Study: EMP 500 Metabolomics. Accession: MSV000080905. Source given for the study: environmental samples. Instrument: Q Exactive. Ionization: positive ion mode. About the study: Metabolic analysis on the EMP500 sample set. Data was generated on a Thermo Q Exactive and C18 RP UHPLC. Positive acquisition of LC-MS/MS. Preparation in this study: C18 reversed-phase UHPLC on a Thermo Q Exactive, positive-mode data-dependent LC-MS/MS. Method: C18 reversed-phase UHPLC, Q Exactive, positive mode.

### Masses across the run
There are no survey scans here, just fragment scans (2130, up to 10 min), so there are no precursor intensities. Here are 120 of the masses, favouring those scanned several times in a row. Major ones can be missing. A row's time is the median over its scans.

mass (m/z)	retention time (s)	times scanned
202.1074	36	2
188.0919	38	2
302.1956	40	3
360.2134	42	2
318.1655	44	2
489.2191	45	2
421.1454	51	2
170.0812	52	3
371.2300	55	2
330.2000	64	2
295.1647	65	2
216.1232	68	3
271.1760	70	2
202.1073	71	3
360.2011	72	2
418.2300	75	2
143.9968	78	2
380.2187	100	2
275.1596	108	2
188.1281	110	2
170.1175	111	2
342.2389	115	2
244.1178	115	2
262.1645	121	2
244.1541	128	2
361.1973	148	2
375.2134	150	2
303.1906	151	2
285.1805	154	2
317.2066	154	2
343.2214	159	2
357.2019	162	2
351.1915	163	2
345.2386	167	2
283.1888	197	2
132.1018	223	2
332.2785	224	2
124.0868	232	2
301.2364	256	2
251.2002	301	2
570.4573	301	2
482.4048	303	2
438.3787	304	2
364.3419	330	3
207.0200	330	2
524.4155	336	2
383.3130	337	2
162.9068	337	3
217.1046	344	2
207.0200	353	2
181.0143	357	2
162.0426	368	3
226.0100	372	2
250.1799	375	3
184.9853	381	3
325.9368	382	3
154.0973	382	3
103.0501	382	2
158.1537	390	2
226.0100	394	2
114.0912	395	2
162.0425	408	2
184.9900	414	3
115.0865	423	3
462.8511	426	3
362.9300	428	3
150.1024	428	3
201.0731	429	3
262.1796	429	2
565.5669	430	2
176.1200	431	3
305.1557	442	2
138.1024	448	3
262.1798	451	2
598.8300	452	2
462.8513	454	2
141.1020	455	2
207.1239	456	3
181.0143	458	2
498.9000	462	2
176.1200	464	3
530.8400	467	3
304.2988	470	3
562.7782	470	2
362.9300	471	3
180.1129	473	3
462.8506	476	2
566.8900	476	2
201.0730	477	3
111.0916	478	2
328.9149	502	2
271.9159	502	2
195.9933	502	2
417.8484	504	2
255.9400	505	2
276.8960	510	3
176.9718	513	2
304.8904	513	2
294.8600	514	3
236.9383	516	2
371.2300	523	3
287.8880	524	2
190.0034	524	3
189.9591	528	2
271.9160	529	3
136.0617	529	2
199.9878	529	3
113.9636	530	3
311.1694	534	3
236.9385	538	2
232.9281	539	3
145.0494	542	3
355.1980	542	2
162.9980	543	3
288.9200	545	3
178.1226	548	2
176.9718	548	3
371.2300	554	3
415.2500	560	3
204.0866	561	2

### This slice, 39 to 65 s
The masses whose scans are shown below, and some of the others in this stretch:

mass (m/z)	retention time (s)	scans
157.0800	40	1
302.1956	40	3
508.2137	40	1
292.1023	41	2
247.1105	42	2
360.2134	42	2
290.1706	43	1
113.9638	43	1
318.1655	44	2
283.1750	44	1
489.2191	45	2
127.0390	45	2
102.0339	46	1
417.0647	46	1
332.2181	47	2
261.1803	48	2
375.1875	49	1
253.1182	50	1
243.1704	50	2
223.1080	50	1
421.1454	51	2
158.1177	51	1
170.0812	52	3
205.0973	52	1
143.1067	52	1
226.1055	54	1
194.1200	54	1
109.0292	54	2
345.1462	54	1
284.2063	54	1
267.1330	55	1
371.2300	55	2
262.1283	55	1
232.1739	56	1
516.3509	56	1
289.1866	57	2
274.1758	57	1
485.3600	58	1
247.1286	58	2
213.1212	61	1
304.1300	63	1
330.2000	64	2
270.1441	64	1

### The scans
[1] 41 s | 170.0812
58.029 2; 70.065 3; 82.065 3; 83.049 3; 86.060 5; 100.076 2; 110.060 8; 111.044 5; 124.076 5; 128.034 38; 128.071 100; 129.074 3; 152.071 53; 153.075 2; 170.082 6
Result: Composition C8H12NO3+; not identified further. Estimated probability 1.00.
Peak formulas, by exact mass: 86.060: C4H8NO+ (loss of C4H4O2) | 110.060: C6H8NO+ (loss of C2H4O2) | 111.044: C6H7O2+ (loss of C2H5NO) | 124.076: C7H10NO+ (loss of CH2O2) | 128.034: C5H6NO3+ (loss of C3H6) | 128.071: C6H10NO2+ (loss of C2H2O) | 152.071: C8H10NO2+ (loss of H2O) | 170.082: C8H12NO3+ (precursor)

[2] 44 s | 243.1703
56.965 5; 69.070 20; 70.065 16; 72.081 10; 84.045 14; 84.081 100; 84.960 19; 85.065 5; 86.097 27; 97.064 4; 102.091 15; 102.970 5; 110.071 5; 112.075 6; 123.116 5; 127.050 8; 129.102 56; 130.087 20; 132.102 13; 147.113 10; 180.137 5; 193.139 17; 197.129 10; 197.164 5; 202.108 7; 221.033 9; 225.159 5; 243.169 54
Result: Ion C12H23N2O3+, likely [M+H]+ of C12H22N2O3; structure open. Estimated probability 0.94.
Peak formulas, by exact mass: 69.070: C5H9+ | 70.065: C4H8N+ | 72.081: C4H10N+ | 84.045: C4H6NO+ | 84.081: C5H10N+ | 85.065: C5H9O+ | 86.097: C5H12N+ | 97.064: C6H9O+ | 102.091: C5H12NO+ | 112.075: C6H10NO+ | 123.116: C9H15+ | 127.050: C5H7N2O2+ | 129.102: C6H13N2O+ | 130.087: C6H12NO2+ | 132.102: C6H14NO2+ | 147.113: C6H15N2O2+ (loss of C6H8O) | 180.137: C11H18NO+ (loss of CH5NO2) | 197.129: C10H17N2O2+ (loss of C2H6O) | 225.159: C12H21N2O2+ (loss of H2O) | 243.169: C12H23N2O3+ (precursor)

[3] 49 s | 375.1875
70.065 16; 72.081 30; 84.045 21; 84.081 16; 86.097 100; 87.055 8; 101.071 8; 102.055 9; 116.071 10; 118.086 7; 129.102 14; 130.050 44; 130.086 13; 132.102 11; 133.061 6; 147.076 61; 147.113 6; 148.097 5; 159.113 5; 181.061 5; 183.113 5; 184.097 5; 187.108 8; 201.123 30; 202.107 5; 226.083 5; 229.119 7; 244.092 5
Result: Tentatively Leu-Asp-Gln, CC(C)CC(N)C(=O)NC(CC(=O)O)C(=O)NC(CCC(N)=O)C(=O)O or a related isomer (C15H26N4O7, [M+H]+). Estimated probability 0.50.
Peak formulas, by exact mass: 70.065: C4H8N+ | 72.081: C4H10N+ | 84.045: C4H6NO+ | 84.081: C5H10N+ | 86.097: C5H12N+ | 87.055: C3H7N2O+ | 101.071: C4H9N2O+ | 102.055: C4H8NO2+ | 116.071: C5H10NO2+ | 118.086: C5H12NO2+ | 129.102: C6H13N2O+ | 130.050: C5H8NO3+ | 130.086: C6H12NO2+ | 132.102: C6H14NO2+ | 133.061: C4H9N2O3+ | 147.076: C5H11N2O3+ | 147.113: C6H15N2O2+ | 148.097: C6H14NO3+ | 159.113: C7H15N2O2+ | 181.061: C8H9N2O3+ | 183.113: C9H15N2O2+ | 184.097: C9H14NO3+ | 187.108: C8H15N2O3+ | 201.123: C9H17N2O3+ | 202.107: C9H16NO4+ | 226.083: C9H12N3O4+ | 229.119: C10H17N2O4+ | 244.092: C9H14N3O5+

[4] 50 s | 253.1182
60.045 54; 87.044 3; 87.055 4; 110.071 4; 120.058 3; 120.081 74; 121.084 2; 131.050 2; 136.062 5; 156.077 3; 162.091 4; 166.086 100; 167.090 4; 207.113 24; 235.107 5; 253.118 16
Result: [M+H]+, C12H16N2O4, C(O)C(N)C(=O)NC(Cc1ccccc1)C(=O)O, Ser-phe [level 2]. (Organic acids and derivatives > Carboxylic acids and derivatives).
Peak formulas, by exact mass: 60.045: C2H6NO+ | 87.055: C3H7N2O+ | 120.081: C8H10N+ phenylalanine immonium | 131.050: C9H7O+ | 162.091: C10H12NO+ (loss of C2H5NO3) | 166.086: C9H12NO2+ (loss of C3H5NO2) | 207.113: C11H15N2O2+ (loss of CH2O2) | 235.107: C12H15N2O3+ (loss of H2O) | 253.118: C12H17N2O4+ (precursor)

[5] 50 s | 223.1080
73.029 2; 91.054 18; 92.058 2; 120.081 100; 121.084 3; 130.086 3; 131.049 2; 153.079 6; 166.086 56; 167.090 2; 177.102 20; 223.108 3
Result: Glycyl-L-phenylalanine, C11H14N2O3, [M+H]+, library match (level 2). SMILES NCC(=O)NC(Cc1ccccc1)C(=O)O.
Peak formulas, by exact mass: 120.081: C8H10N+ phenylalanine immonium | 131.049: C9H7O+ (loss of C2H8N2O2) | 166.086: C9H12NO2+ (loss of C2H3NO) | 177.102: C10H13N2O+ (loss of CH2O2) | 223.108: C11H15N2O3+ (precursor)

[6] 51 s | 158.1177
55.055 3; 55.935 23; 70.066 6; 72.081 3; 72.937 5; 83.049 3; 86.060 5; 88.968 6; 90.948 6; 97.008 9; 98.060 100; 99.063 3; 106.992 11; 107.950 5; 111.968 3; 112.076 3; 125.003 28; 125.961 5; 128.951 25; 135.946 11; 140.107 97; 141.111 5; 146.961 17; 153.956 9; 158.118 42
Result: Ion C8H16NO2+, likely [M+H]+ of C8H15NO2; structure open. Estimated probability 0.95. Likely class: Pyrrolidines.
Peak formulas, by exact mass: 70.066: C4H8N+ (loss of C4H8O2) | 86.060: C4H8NO+ (loss of C4H8O) | 98.060: C5H8NO+ (loss of C3H8O) | 140.107: C8H14NO+ (loss of H2O) | 158.118: C8H16NO2+ (precursor)

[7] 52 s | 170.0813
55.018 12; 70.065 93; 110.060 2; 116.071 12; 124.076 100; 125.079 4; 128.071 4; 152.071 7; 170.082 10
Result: Ion C8H12NO3+, likely [M+H]+ of C8H11NO3; structure open. Estimated probability 0.93. Likely class: Carboxylic acids and derivatives.
Chance of each structure for C8H11NO3 [M+H]+: 1-prop-2-enoylpyrrolidine-2-carboxylic acid, C=CC(=O)N1CCCC1C(=O)O: 0.39 | 2-methyl-4-(prop-2-enoylamino)but-3-enoic acid, C=CC(=O)NC=CC(C)C(=O)O: 0.05 | 2-(prop-2-enoylamino)pent-4-enoic acid, C=CCC(NC(=O)C=C)C(=O)O: 0.04 | N-(5-methyl-2-oxooxolan-3-yl)prop-2-enamide, C=CC(=O)NC1CC(C)OC1=O: 0.03 | other: 0.49
Peak formulas, by exact mass: 55.018: C3H3O+ | 70.065: C4H8N+ | 116.071: C5H10NO2+ (loss of C3H2O) | 124.076: C7H10NO+ (loss of CH2O2) | 128.071: C6H10NO2+ (loss of C2H2O) | 152.071: C8H10NO2+ (loss of H2O) | 170.082: C8H12NO3+ (precursor)

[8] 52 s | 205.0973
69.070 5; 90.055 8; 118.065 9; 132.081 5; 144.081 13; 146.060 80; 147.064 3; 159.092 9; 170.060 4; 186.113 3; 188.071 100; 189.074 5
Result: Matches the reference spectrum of Tryptophan. Formula C11H12N2O2, ion [M+H]+, structure NC(Cc1c[nH]c2ccccc12)C(=O)O. Ambiguous: O=C(O)CNCc1c[nH]c2ccccc12 fits too.
Peak formulas, by exact mass: 118.065: C8H8N+ (loss of C3H5NO2) | 132.081: C9H10N+ (loss of C2H3NO2) | 144.081: C10H10N+ (loss of CH3NO2) | 146.060: C9H8NO+ (loss of C2H5NO) | 159.092: C10H11N2+ (loss of CH2O2) | 170.060: C11H8NO+ (loss of H2O + NH3) | 188.071: C11H10NO2+ (loss of NH3)

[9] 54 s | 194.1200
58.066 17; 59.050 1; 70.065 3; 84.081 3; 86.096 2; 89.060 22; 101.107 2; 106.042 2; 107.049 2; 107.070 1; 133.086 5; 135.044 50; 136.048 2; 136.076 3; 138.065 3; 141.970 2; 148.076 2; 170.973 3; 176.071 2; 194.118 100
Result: Ion C11H16NO2+, likely [M+H]+ of C11H15NO2; structure open. Estimated probability 0.81.
Chance of each structure for C11H15NO2 [M+H]+: Butyl 4-aminobenzoate, CCCCOC(=O)c1ccc(N)cc1: 0.20 | pentyl pyridine-4-carboxylate, CCCCCOC(=O)c1ccncc1: 0.04 | other: 0.76
Peak formulas, by exact mass: 58.066: C3H8N+ | 70.065: C4H8N+ | 84.081: C5H10N+ | 135.044: C8H7O2+ (loss of C3H9N) | 136.076: C8H10NO+ (loss of C3H6O) | 194.118: C11H16NO2+ (precursor)

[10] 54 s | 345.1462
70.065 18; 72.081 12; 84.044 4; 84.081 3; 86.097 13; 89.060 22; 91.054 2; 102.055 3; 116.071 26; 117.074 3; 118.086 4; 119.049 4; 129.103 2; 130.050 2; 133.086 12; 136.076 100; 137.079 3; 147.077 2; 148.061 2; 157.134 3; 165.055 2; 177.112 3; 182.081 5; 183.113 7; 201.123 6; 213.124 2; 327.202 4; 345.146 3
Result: Tentatively Tyr-Tyr, NC(Cc1ccc(O)cc1)C(=O)NC(Cc1ccc(O)cc1)C(=O)O or a related isomer (C18H20N2O5, [M+H]+). Estimated probability 0.68.
Peak formulas, by exact mass: 70.065: C4H8N+ | 72.081: C4H10N+ | 86.097: C5H12N+ | 116.071: C5H10NO2+ | 118.086: C5H12NO2+ | 119.049: C8H7O+ | 136.076: C8H10NO+ | 182.081: C9H12NO3+ | 183.113: C9H15N2O2+ | 345.146: C18H21N2O5+ (precursor)

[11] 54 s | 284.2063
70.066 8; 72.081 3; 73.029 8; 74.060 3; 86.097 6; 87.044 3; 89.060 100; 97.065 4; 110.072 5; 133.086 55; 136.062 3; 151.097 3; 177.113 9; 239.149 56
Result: Ion C12H30NO6+, likely [M+NH4]+ of C12H26O6; structure open. Estimated probability 0.91. Likely class: Organooxygen compounds.
Chance of each structure for C12H26O6 [M+NH4]+: 3,6,9,12,15-Pentaoxaheptadecan-1-ol, CCOCCOCCOCCOCCOCCO: 0.54 | other: 0.46
Peak formulas, by exact mass: 73.029: C3H5O2+ | 89.060: C4H9O2+ | 97.065: C6H9O+ | 133.086: C6H13O3+ | 239.149: C10H23O6+ (loss of C2H7N)

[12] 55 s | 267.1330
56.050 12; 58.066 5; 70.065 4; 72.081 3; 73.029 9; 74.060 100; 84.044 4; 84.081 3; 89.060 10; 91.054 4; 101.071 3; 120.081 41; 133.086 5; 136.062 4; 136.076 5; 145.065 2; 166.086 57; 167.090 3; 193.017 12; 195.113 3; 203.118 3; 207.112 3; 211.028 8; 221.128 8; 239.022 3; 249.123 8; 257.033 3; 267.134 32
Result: Neutral formula C13H18N2O4 ([M+H]+); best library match H-Thr-Phe-OH, SMILES CC(O)C(N)C(=O)NC(Cc1ccccc1)C(=O)O.
Peak formulas, by exact mass: 56.050: C3H6N+ | 58.066: C3H8N+ | 70.065: C4H8N+ | 72.081: C4H10N+ | 73.029: C3H5O2+ | 74.060: C3H8NO+ | 84.044: C4H6NO+ | 84.081: C5H10N+ | 89.060: C4H9O2+ | 91.054: C7H7+ benzyl/tropylium | 101.071: C4H9N2O+ | 120.081: C8H10N+ phenylalanine immonium | 133.086: C6H13O3+ | 136.076: C8H10NO+ | 166.086: C9H12NO2+ | 203.118: C12H15N2O+ (loss of CH2O2 + H2O) | 221.128: C12H17N2O2+ (loss of CH2O2) | 249.123: C13H17N2O3+ (loss of H2O) | 267.134: C13H19N2O4+ (precursor)

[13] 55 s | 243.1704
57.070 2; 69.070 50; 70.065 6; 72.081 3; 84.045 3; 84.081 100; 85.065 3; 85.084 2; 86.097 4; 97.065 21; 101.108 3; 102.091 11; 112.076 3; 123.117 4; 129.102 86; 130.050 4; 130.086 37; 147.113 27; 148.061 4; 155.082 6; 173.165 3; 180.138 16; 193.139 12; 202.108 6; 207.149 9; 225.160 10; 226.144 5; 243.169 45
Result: Ion C12H23N2O3+, likely [M+H]+ of C12H22N2O3; structure open. Estimated probability 0.97. Likely class: Carboxylic acids and derivatives.
Peak formulas, by exact mass: 69.070: C5H9+ | 70.065: C4H8N+ | 84.081: C5H10N+ | 97.065: C6H9O+ | 102.091: C5H12NO+ | 123.117: C9H15+ | 129.102: C6H13N2O+ | 130.050: C5H8NO3+ | 130.086: C6H12NO2+ | 147.113: C6H15N2O2+ (loss of C6H8O) | 155.082: C7H11N2O2+ (loss of C5H12O) | 180.138: C11H18NO+ (loss of CH5NO2) | 207.149: C12H19N2O+ (loss of 2 H2O) | 225.160: C12H21N2O2+ (loss of H2O) | 226.144: C12H20NO3+ (loss of NH3) | 243.169: C12H23N2O3+ (precursor)

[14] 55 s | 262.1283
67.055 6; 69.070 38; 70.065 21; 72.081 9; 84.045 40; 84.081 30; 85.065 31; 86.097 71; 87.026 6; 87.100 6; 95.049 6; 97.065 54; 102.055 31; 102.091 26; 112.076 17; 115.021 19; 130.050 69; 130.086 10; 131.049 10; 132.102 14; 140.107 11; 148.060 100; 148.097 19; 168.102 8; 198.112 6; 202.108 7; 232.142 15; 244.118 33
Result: Ion C11H20NO6+, likely [M+H]+ of C11H19NO6; structure open. Estimated probability 0.99. Likely class: Carboxylic acids and derivatives.
Chance of each structure for C11H19NO6 [M+H]+: 2-(3-hydroxyhexanoylamino)pentanedioic acid, CCCC(O)CC(=O)NC(CCC(=O)O)C(=O)O (in silico): 0.07 | CCC(O)CCC(=O)NC(CCC(=O)O)C(=O)O (in silico): 0.05 | O=C(O)CCC(NC(=O)CCCCCO)C(=O)O (in silico): 0.03 | other: 0.85
Peak formulas, by exact mass: 67.055: C5H7+ | 69.070: C5H9+ | 70.065: C4H8N+ | 72.081: C4H10N+ | 84.045: C4H6NO+ | 84.081: C5H10N+ | 85.065: C5H9O+ | 86.097: C5H12N+ | 95.049: C6H7O+ | 97.065: C6H9O+ | 102.055: C4H8NO2+ | 102.091: C5H12NO+ | 112.076: C6H10NO+ | 130.050: C5H8NO3+ | 130.086: C6H12NO2+ | 131.049: C9H7O+ | 132.102: C6H14NO2+ | 140.107: C8H14NO+ | 148.060: C5H10NO4+ | 148.097: C6H14NO3+ | 168.102: C9H14NO2+ (loss of C2H6O4) | 198.112: C10H16NO3+ (loss of CH2O2 + H2O) | 202.108: C9H16NO4+ (loss of C2H4O2) | 244.118: C11H18NO5+ (loss of H2O)

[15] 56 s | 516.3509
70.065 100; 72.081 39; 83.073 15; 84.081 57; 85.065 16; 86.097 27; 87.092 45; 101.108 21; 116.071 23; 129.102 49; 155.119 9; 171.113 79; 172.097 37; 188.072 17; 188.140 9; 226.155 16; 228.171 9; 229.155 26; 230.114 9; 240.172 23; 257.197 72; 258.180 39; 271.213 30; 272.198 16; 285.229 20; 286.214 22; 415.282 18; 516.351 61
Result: Low-mass fragments fit 155.119 C8H15N2O+, 129.102 C6H13N2O+, 116.071 C5H10NO2+, 101.108 C5H13N2+, 87.092 C4H11N2+, 86.097 C5H12N+, 85.065 C5H9O+, 84.081 C5H10N+, 72.081 C4H10N+, 70.065 C4H8N+.

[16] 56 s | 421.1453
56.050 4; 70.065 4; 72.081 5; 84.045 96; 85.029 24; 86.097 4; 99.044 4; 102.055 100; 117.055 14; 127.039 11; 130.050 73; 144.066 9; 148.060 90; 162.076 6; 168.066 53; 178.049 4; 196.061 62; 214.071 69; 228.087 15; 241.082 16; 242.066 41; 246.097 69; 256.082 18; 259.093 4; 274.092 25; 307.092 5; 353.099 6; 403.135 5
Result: Ion C16H25N2O11+, likely [M+H]+ of C16H24N2O11; structure open. Estimated probability 1.00.
Peak formulas, by exact mass: 70.065: C4H8N+ | 72.081: C4H10N+ | 84.045: C4H6NO+ | 85.029: C4H5O2+ | 86.097: C5H12N+ | 102.055: C4H8NO2+ | 117.055: C5H9O3+ | 127.039: C6H7O3+ | 130.050: C5H8NO3+ | 144.066: C6H10NO3+ | 148.060: C5H10NO4+ | 162.076: C6H12NO4+ | 168.066: C8H10NO3+ | 196.061: C9H10NO4+ | 214.071: C9H12NO5+ | 228.087: C10H14NO5+ | 241.082: C10H13N2O5+ | 242.066: C10H12NO6+ | 246.097: C10H16NO6+ | 256.082: C11H14NO6+ | 259.093: C10H15N2O6+ | 274.092: C11H16NO7+ | 307.092: C14H15N2O6+ | 353.099: C15H17N2O8+ | 403.135: C16H23N2O10+ (loss of H2O)

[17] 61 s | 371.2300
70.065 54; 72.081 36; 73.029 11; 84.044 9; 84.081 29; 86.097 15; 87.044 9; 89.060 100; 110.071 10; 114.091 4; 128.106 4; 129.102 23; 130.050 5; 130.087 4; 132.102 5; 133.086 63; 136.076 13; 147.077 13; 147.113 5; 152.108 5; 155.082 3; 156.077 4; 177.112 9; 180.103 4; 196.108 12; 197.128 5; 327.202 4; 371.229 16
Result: Low-mass fragments fit 147.077 C5H11N2O3+, 136.076 C8H10NO+, 133.086 C6H13O3+, 130.050 C5H8NO3+, 89.060 C4H9O2+, 87.044 C4H7O2+, 86.097 C5H12N+, 84.081 C5H10N+, 84.044 C4H6NO+, 73.029 C3H5O2+, 72.081 C4H10N+, 70.065 C4H8N+.

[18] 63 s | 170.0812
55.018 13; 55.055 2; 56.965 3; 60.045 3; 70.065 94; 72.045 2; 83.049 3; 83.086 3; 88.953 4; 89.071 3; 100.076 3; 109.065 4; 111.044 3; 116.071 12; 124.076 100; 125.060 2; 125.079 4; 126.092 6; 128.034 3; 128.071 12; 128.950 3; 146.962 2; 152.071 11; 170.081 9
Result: Tentatively 1-prop-2-enoylpyrrolidine-2-carboxylic acid, C=CC(=O)N1CCCC1C(=O)O (C8H11NO3, [M+H]+). Estimated probability 0.65.
Chance of each structure for C8H11NO3 [M+H]+: 1-prop-2-enoylpyrrolidine-2-carboxylic acid, C=CC(=O)N1CCCC1C(=O)O: 0.65 | 2-(prop-2-enoylamino)pent-4-enoic acid, C=CCC(NC(=O)C=C)C(=O)O: 0.04 | other: 0.31
Peak formulas, by exact mass: 55.018: C3H3O+ | 70.065: C4H8N+ | 116.071: C5H10NO2+ (loss of C3H2O) | 124.076: C7H10NO+ (loss of CH2O2) | 126.092: C7H12NO+ (loss of CO2) | 128.071: C6H10NO2+ (loss of C2H2O) | 152.071: C8H10NO2+ (loss of H2O) | 170.081: C8H12NO3+ (precursor)

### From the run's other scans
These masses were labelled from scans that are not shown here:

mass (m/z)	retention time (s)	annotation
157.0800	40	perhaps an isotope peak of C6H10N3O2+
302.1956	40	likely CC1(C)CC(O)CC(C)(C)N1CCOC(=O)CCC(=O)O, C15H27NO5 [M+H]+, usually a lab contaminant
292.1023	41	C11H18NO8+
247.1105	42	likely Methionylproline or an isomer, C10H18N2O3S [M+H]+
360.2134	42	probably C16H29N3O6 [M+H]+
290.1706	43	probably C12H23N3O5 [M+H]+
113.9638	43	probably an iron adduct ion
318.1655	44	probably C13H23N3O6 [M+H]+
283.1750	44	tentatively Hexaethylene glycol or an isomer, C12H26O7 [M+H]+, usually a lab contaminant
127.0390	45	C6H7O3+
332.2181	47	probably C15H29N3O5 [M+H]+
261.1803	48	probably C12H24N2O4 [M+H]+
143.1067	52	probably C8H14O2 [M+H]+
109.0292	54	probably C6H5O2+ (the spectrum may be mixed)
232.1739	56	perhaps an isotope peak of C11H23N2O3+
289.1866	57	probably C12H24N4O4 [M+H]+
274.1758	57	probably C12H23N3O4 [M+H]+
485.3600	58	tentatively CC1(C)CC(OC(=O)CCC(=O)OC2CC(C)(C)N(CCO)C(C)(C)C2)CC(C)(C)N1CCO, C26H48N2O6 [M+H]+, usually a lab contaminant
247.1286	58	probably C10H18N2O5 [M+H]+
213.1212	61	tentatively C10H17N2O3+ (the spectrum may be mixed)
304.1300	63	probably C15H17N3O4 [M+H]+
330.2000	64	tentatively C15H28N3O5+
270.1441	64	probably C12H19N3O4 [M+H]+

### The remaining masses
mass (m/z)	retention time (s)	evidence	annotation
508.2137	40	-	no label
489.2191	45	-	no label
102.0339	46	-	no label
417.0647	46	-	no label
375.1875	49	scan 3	tentatively Leu-Asp-Gln or an isomer, C15H26N4O7 [M+H]+
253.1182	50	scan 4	putatively Ser-phe, C12H16N2O4 [M+H]+
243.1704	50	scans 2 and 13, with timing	probably [M+H-H2O]+ of the molecule that gives 261.1803 (C12H24N2O4)
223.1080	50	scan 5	putatively Glycyl-L-phenylalanine, C11H14N2O3 [M+H]+
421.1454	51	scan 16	probably C16H24N2O11 [M+H]+
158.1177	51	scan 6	probably C8H15NO2 [M+H]+
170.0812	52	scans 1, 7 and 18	tentatively 1-prop-2-enoylpyrrolidine-2-carboxylic acid, C8H11NO3 [M+H]+
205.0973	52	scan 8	putatively Tryptophan or an isomer, C11H12N2O2 [M+H]+
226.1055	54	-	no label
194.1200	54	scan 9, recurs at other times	probably C11H15NO2 [M+H]+ (perhaps background, or a peak's tail)
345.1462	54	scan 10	tentatively Tyr-Tyr or an isomer, C18H20N2O5 [M+H]+
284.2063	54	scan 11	probably C12H26O6 [M+NH4]+
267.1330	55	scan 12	putatively H-Thr-Phe-OH, C13H18N2O4 [M+H]+
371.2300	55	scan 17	no label
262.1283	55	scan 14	probably C11H19NO6 [M+H]+
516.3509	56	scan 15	no label

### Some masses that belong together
- At 48 s, 2 masses probably come from one molecule, C12H24N2O4: 261.1803 [M+H]+ and 243.1704 [M+H-H2O]+.